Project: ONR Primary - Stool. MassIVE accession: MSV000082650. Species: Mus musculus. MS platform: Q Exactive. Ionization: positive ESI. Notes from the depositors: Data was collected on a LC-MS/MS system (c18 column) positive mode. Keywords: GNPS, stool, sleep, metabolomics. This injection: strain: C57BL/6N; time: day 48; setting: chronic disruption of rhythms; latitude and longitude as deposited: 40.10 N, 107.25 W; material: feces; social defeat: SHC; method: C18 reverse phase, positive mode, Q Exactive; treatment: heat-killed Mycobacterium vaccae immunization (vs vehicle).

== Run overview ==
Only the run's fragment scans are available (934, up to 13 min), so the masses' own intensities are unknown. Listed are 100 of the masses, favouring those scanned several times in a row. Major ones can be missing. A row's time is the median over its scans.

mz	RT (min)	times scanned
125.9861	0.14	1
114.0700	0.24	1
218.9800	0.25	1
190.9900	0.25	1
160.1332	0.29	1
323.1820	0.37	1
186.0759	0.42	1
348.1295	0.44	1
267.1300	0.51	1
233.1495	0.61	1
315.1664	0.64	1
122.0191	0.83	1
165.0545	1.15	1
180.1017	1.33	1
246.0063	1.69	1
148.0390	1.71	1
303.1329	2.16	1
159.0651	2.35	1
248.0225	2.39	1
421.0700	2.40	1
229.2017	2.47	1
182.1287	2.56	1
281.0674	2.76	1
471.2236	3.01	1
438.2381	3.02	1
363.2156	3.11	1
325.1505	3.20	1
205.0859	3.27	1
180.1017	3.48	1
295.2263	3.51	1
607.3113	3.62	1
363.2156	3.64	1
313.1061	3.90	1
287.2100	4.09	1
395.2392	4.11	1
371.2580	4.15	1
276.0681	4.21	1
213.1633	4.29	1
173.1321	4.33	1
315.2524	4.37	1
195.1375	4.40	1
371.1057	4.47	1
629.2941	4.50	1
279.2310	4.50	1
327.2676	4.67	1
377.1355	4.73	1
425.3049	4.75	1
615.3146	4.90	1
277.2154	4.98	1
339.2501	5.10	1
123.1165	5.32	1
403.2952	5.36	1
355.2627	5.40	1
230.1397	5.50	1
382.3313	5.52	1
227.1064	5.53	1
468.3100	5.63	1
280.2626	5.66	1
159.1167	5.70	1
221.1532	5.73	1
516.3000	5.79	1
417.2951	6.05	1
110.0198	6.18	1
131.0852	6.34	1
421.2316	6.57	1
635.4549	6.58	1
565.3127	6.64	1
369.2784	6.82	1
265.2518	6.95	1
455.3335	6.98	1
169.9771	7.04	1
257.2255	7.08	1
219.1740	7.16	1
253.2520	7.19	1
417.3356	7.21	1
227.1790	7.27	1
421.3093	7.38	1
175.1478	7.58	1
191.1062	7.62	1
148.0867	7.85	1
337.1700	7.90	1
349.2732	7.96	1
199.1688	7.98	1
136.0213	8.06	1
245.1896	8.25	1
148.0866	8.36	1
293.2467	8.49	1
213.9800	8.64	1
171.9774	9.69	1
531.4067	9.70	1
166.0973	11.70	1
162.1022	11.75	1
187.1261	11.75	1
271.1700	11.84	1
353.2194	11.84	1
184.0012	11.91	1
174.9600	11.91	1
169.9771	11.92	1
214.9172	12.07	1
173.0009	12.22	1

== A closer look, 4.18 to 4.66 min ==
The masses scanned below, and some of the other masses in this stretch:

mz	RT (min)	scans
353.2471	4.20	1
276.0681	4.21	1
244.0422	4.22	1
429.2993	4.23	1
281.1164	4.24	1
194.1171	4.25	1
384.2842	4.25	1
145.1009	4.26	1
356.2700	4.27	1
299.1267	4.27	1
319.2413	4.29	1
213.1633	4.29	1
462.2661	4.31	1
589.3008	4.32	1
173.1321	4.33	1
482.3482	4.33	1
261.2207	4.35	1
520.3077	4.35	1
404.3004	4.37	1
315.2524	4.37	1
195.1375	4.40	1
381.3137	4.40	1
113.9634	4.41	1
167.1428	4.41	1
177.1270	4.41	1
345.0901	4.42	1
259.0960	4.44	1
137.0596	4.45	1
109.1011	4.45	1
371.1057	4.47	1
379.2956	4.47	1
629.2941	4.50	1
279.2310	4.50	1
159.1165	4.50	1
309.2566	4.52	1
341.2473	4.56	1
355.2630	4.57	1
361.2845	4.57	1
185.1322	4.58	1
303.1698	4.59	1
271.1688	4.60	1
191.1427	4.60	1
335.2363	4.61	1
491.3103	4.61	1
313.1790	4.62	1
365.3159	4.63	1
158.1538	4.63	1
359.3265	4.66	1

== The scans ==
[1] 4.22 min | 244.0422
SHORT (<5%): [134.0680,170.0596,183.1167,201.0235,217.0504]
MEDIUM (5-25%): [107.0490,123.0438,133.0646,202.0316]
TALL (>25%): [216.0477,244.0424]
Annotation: Ion formula probably C13H10NO2S+. (p = 0.78).
Fragment ions: 244.0424: precursor | 216.0477: C12H10NOS+ (loss of CO) | 202.0316: C11H8NOS+ (loss of C2H2O) | 170.0596: C11H8NO+ (loss of C2H2OS) | 123.0438: C7H7O2+ (loss of C6H3NS) | 107.0490: C7H7O+ (loss of C6H3NOS)

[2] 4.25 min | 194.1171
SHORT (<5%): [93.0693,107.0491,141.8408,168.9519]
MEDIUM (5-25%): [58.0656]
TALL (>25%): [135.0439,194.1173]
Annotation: Tentatively (4-carboxyphenyl)methyl-trimethylazanium, C[N+](C)(C)Cc1ccc(C(=O)O)cc1 (C11H16NO2, [M]+). (p = 0.58).
Possible structures for C11H16NO2 [M]+ (probability): (4-carboxyphenyl)methyl-trimethylazanium, C[N+](C)(C)Cc1ccc(C(=O)O)cc1, p=58% | (3-carboxyphenyl)methyl-trimethylazanium, C[N+](C)(C)Cc1cccc(C(=O)O)c1, p=6% | none of these, p=36%
Fragment ions: 194.1173: precursor | 135.0439: C8H7O2+ (loss of C3H9N) | 107.0491: C7H7O+ (loss of C4H9NO) | 58.0656: C3H8N+ (loss of C8H8O2)

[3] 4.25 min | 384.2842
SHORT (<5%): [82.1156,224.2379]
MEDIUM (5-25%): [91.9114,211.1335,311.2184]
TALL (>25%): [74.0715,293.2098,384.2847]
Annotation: Ion formula probably C20H38N3O4+. This scan alone may not settle the call. (p = 0.75).
Fragment ions: 384.2847: precursor | 211.1335: C12H19O3+ (loss of C8H19N3O)

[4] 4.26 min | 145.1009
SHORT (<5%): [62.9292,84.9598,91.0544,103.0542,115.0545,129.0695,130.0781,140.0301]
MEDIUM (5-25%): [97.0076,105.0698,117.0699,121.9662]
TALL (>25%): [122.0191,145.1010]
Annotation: Composition C11H13+; not identified further.

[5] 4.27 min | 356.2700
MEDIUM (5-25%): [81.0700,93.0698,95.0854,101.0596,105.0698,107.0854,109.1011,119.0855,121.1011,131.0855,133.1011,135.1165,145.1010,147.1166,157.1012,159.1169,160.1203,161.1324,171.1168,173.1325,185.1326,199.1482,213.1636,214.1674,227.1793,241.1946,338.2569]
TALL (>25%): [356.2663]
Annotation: Ranked ion formulas (unconfirmed): C22H34N3O+, score 0.59. The first would be C22H33N3O as [M+H]+. Under C22H34N3O+: assigned ions: 241.1946 C18H25+, 227.1793 C17H23+, 213.1636 C16H21+, 199.1482 C15H19+, 185.1326 C14H17+, 173.1325 C13H17+, 171.1168 C13H15+, 161.1324 C12H17+, 159.1169 C12H15+, 157.1012 C12H13+, 147.1166 C11H15+, 145.1010 C11H13+, 135.1165 C10H15+, 133.1011 C10H13+, 131.0855 C10H11+, 121.1011 C9H13+, 119.0855 C9H11+, 109.1011 C8H13+, 107.0854 C8H11+, 105.0698 C8H9+, 95.0854 C7H11+, 93.0698 C7H9+, 81.0700 C6H9+.

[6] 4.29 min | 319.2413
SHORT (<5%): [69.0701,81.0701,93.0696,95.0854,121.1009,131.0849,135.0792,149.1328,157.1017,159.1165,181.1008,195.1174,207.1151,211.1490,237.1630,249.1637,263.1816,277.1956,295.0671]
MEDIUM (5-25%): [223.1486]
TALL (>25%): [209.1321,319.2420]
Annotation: Ion formula probably C24H31+. (p = 0.69).
Fragment ions: 319.2420: precursor | 277.1956: C21H25+ (loss of C3H6) | 249.1637: C19H21+ (loss of C5H10) | 237.1630: C18H21+ (loss of C6H10) | 223.1486: C17H19+ (loss of C7H12) | 209.1321: C16H17+ (loss of C8H14) | 195.1174: C15H15+ (loss of C9H16) | 157.1017: C12H13+ (loss of C12H18) | 149.1328: C11H17+ (loss of C13H14) | 121.1009: C9H13+ (loss of C15H18) | 95.0854: C7H11+ | 93.0696: C7H9+ | 81.0701: C6H9+ | 69.0701: C5H9+

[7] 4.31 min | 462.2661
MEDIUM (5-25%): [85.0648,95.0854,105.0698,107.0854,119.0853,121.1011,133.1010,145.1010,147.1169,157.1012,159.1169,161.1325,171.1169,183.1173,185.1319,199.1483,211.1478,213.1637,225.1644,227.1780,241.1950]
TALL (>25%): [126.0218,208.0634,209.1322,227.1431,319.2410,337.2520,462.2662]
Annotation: Ion formula probably C26H40NO4S+. (p = 0.64).
Fragment ions: 462.2662: precursor | 337.2520: C24H33O+ (loss of C2H7NO3S) | 319.2410: C24H31+ | 241.1950: C18H25+ | 227.1431: C16H19O+ | 225.1644: C17H21+ | 213.1637: C16H21+ | 211.1478: C16H19+ | 209.1322: C16H17+ | 208.0634: C7H14NO4S+ | 199.1483: C15H19+ | 185.1319: C14H17+ | 183.1173: C14H15+ | 171.1169: C13H15+ | 161.1325: C12H17+ | 159.1169: C12H15+ | 157.1012: C12H13+ | 147.1169: C11H15+ | 145.1010: C11H13+ | 133.1010: C10H13+ | 126.0218: C2H8NO3S+ | 121.1011: C9H13+ | 119.0853: C9H11+ | 107.0854: C8H11+ | 105.0698: C8H9+ | 95.0854: C7H11+ | 85.0648: C5H9O+

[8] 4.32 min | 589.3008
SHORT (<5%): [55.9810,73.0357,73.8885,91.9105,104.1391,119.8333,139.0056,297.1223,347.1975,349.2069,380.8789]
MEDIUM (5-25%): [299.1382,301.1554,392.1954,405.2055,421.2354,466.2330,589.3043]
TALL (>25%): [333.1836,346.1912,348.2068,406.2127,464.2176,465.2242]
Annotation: C33H41N4O6+; most likely C33H40N4O6 as [M+H]+. No structure assigned. (p = 0.83).
Possible structures for C33H40N4O6 [M+H]+ (probability): CC=C1C(=CC2=NC(=Cc3[nH]c(CC4NC(=O)C(CC)=C4C)c(C)c3CCC(=O)O)C(CCC(=O)O)=C2C)NC(=O)C1C (in silico), p=10% | none of these, p=90%
Fragment ions: 589.3043: precursor | 466.2330: C26H32N3O5+ (loss of C7H9NO) | 465.2242: C26H31N3O5+• | 464.2176: C26H30N3O5+ (loss of C7H11NO) | 406.2127: C24H28N3O3+ (loss of C9H13NO3) | 405.2055: C26H29O4+ (loss of C7H12N4O2) | 392.1954: C23H26N3O3+ (loss of C10H15NO3) | 348.2068: C22H26N3O+ | 346.1912: C22H24N3O+ | 301.1554: C17H21N2O3+ | 299.1382: C17H19N2O3+ | 297.1223: C17H17N2O3+

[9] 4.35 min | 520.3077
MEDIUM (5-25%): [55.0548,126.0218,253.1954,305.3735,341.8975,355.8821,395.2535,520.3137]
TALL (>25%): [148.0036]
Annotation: Ion formula probably C27H47NNaO5S+. This scan alone may not settle the call. (p = 0.70).
Fragment ions: 126.0218: C2H8NO3S+ | 55.0548: C4H7+

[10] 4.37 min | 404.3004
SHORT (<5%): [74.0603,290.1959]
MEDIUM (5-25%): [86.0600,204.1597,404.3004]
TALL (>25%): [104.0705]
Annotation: Ion formula probably C21H42NO6+. This scan alone may not settle the call. (p = 0.71).
Fragment ions: 404.3004: precursor | 204.1597: C10H22NO3+ | 104.0705: C4H10NO2+ | 86.0600: C4H8NO+

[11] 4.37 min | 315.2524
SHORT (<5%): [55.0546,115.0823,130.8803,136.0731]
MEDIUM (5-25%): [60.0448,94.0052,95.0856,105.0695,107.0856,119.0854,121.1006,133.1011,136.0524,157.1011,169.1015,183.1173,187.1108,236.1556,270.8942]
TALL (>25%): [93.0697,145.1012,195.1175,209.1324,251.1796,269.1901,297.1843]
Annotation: Ion formula probably C18H35O4+. This ion alone may not settle the call.

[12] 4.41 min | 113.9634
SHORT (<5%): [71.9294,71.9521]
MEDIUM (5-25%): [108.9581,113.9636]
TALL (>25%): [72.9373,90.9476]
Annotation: Reads as iron adduct ion (FeC2H4NO+). (p = 0.97)

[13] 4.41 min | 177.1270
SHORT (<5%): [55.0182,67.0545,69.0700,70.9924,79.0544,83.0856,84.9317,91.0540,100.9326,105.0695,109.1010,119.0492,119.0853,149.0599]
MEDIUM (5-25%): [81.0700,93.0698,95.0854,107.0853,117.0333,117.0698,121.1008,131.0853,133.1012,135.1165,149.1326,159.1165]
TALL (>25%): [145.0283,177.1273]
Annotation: Composition C12H17O+; not identified further. (p = 1.00).
Fragment ions: 177.1273: precursor | 159.1165: C12H15+ (loss of H2O) | 149.1326: C11H17+ (loss of CO) | 135.1165: C10H15+ (loss of C2H2O) | 133.1012: C10H13+ (loss of C2H4O) | 131.0853: C10H11+ (loss of C2H6O) | 121.1008: C9H13+ (loss of C3H4O) | 119.0853: C9H11+ (loss of C3H6O) | 119.0492: C8H7O+ (loss of C4H10) | 117.0698: C9H9+ (loss of C3H8O) | 109.1010: C8H13+ (loss of C4H4O) | 107.0853: C8H11+ (loss of C4H6O) | 105.0695: C8H9+ (loss of C4H8O) | 95.0854: C7H11+ (loss of C5H6O) | 93.0698: C7H9+ (loss of C5H8O) | 91.0540: C7H7+ (loss of C5H10O) | 83.0856: C6H11+ (loss of C6H6O) | 81.0700: C6H9+ (loss of C6H8O) | 79.0544: C6H7+ (loss of C6H10O) | 69.0700: C5H9+ (loss of C7H8O) | 67.0545: C5H7+ (loss of C7H10O) | 55.0182: C3H3O+ (loss of C9H14)

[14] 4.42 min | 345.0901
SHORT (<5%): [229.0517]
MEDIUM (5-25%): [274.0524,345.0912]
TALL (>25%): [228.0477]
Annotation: Ranked ion formulas (unconfirmed): C17H17N2O4S+, score 0.52; C11H18N2NaO9+, score 0.48. The first would be C17H16N2O4S as [M+H]+. Under C17H17N2O4S+: peaks explained: 274.0524 C14H12NO3S+, 228.0477 C13H10NOS+.

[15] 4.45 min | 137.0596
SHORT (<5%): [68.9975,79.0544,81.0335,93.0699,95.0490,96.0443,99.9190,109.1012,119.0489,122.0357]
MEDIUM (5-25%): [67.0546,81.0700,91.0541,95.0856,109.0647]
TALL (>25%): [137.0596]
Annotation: C8H9O2+; most likely C8H8O2 as [M+H]+. No structure assigned. (p = 0.79).
Possible structures for C8H8O2 [M+H]+ (probability): Phenylacetic acid, O=C(O)Cc1ccccc1, p=10% | 4-Hydroxyphenylacetaldehyde, O=CCc1ccc(O)cc1, p=4% | none of these, p=86%
Fragment ions: 137.0596: precursor | 122.0357: C7H6O2+• | 119.0489: C8H7O+ (loss of H2O) | 109.0647: C7H9O+ (loss of CO) | 95.0490: C6H7O+ (loss of C2H2O) | 93.0699: C7H9+ (loss of CO2) | 91.0541: C7H7+ (loss of CH2O2) | 81.0700: C6H9+ (loss of C2O2) | 81.0335: C5H5O+ (loss of C3H4O) | 79.0544: C6H7+ (loss of C2H2O2) | 68.9975: C3HO2+ (loss of C5H8) | 67.0546: C5H7+ (loss of C3H2O2)

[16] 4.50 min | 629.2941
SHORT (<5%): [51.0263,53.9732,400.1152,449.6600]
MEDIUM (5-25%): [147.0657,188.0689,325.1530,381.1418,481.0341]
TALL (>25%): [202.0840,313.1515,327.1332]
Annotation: C33H42N4NaO7+; most likely C33H42N4O7 as [M+Na]+. No structure assigned. (p = 0.79). Likely class: Tetrapyrroles and derivatives.
Fragment ions: 327.1332: C18H19N2O4+ | 202.0840: C10H13NNaO2+

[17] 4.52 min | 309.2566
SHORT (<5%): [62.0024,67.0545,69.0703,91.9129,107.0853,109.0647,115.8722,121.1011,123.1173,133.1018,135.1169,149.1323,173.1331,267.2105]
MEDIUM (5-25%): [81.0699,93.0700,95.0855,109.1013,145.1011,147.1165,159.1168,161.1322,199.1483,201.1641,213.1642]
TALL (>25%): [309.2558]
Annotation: Ion formula probably C23H33+. This scan alone may not settle the call. (p = 0.69).
Fragment ions: 309.2558: precursor | 267.2105: C20H27+ (loss of C3H6) | 213.1642: C16H21+ (loss of C7H12) | 201.1641: C15H21+ (loss of C8H12) | 199.1483: C15H19+ (loss of C8H14) | 173.1331: C13H17+ (loss of C10H16) | 161.1322: C12H17+ (loss of C11H16) | 159.1168: C12H15+ (loss of C11H18) | 149.1323: C11H17+ (loss of C12H16) | 147.1165: C11H15+ (loss of C12H18) | 145.1011: C11H13+ (loss of C12H20) | 135.1169: C10H15+ (loss of C13H18) | 133.1018: C10H13+ (loss of C13H20) | 123.1173: C9H15+ (loss of C14H18) | 121.1011: C9H13+ (loss of C14H20) | 109.1013: C8H13+ | 107.0853: C8H11+ | 95.0855: C7H11+ | 93.0700: C7H9+ | 81.0699: C6H9+ | 69.0703: C5H9+ | 67.0545: C5H7+

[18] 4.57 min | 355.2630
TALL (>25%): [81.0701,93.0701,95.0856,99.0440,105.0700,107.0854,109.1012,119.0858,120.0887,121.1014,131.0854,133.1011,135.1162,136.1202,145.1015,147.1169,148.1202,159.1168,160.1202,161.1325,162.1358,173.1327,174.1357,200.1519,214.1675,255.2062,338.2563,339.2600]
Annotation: Ion formula probably C24H35O2+. (p = 0.58).
Fragment ions: 173.1327: C13H17+ (loss of C11H18O2) | 161.1325: C12H17+ (loss of C12H18O2) | 159.1168: C12H15+ (loss of C12H20O2) | 147.1169: C11H15+ | 145.1015: C11H13+ | 135.1162: C10H15+ | 133.1011: C10H13+ | 131.0854: C10H11+ | 121.1014: C9H13+ | 119.0858: C9H11+ | 109.1012: C8H13+ | 107.0854: C8H11+ | 105.0700: C8H9+ | 99.0440: C5H7O2+ | 95.0856: C7H11+ | 93.0701: C7H9+ | 81.0701: C6H9+

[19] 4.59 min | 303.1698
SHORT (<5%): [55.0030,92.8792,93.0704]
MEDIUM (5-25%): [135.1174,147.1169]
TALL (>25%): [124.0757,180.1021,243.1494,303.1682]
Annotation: C17H23N2O3+; most likely C17H22N2O3 as [M+H]+. No structure assigned. (p = 0.89).
Possible structures for C17H22N2O3 [M+H]+ (probability): CCC1=C(C)C(=O)NC1=Cc1[nH]c(C)c(CCC(=O)O)c1C, p=17% | CCC1=C(C)C(=O)NC1=Cc1[nH]c(C)c(CC(=O)OC)c1C, p=4% | C=CC1=C(C)C(Cc2[nH]cc(CCC(=O)OC)c2C)NC1=O, p=4% | none of these, p=75%
Fragment ions: 303.1682: precursor | 243.1494: C15H19N2O+ (loss of C2H4O2) | 180.1021: C10H14NO2+ (loss of C7H9NO) | 147.1169: C11H15+ (loss of C6H8N2O3) | 135.1174: C10H15+ (loss of C7H8N2O3) | 124.0757: C7H10NO+ (loss of C10H13NO2) | 93.0704: C7H9+

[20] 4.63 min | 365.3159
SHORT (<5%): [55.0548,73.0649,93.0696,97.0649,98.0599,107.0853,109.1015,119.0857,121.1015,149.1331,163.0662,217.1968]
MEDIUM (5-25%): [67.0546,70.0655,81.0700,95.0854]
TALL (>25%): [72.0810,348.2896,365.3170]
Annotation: Tentatively the lipid FA 18:3;O amide of putrescine (C22H40N2O2, [M+H]+). (p = 0.84).
Fragment ions: 365.3170: precursor | 348.2896: C22H38NO2+ (loss of NH3) | 149.1331: C11H17+ | 121.1015: C9H13+ | 109.1015: C8H13+ | 107.0853: C8H11+ | 98.0599: C5H8NO+ | 95.0854: C7H11+ | 93.0696: C7H9+ | 81.0700: C6H9+ | 72.0810: C4H10N+ | 70.0655: C4H8N+ | 67.0546: C5H7+ | 55.0548: C4H7+

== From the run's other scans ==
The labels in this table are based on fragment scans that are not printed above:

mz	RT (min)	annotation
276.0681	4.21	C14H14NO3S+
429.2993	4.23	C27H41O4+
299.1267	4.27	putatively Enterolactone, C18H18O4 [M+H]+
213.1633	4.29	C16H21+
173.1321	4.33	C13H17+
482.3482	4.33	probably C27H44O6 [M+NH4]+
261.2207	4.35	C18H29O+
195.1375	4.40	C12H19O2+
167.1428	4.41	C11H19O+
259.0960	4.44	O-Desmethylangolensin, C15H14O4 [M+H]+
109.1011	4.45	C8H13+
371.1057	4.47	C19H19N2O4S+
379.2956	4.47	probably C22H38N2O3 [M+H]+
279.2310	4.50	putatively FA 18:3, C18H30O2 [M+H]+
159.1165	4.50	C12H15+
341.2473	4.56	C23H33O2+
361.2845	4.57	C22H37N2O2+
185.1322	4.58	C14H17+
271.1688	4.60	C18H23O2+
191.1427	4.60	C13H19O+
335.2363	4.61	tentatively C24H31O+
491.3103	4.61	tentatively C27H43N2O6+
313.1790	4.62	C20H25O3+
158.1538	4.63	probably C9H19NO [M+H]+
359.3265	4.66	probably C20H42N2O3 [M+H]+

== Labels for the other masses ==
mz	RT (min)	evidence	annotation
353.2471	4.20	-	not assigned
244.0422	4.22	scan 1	tentatively C13H10NO2S+
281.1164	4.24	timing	probably [M+H-H2O]+ of the molecule that gives 299.1267 (putatively Enterolactone)
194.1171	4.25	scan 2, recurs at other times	tentatively (4-carboxyphenyl)methyl-trimethylazanium, C11H16NO2 [M]+, usually a lab contaminant (perhaps background, or a peak's tail)
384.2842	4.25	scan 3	tentatively C20H38N3O4+
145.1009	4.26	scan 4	probably C11H13+
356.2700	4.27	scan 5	not assigned
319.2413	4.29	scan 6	tentatively C24H31+
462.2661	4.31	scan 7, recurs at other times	tentatively C26H40NO4S+ (perhaps background, or a peak's tail)
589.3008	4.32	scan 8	probably C33H40N4O6 [M+H]+
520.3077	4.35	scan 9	tentatively C27H47NNaO5S+
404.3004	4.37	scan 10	tentatively C21H42NO6+
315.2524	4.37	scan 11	tentatively C18H35O4+
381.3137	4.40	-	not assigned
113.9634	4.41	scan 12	probably an iron adduct ion
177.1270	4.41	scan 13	C12H17O+
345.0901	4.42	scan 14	not assigned
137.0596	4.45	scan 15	probably C8H8O2 [M+H]+
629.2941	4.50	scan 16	probably C33H42N4O7 [M+Na]+
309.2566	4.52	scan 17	tentatively C23H33+
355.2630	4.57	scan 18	tentatively C24H35O2+
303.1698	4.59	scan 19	probably C17H22N2O3 [M+H]+
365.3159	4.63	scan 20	tentatively FA 18:3;O amide of putrescine, C22H40N2O2 [M+H]+

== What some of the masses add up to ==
- At 4.27 min, 2 masses probably come from one molecule, putatively Enterolactone (C18H18O4): 299.1267 [M+H]+ and 281.1164 [M+H-H2O]+.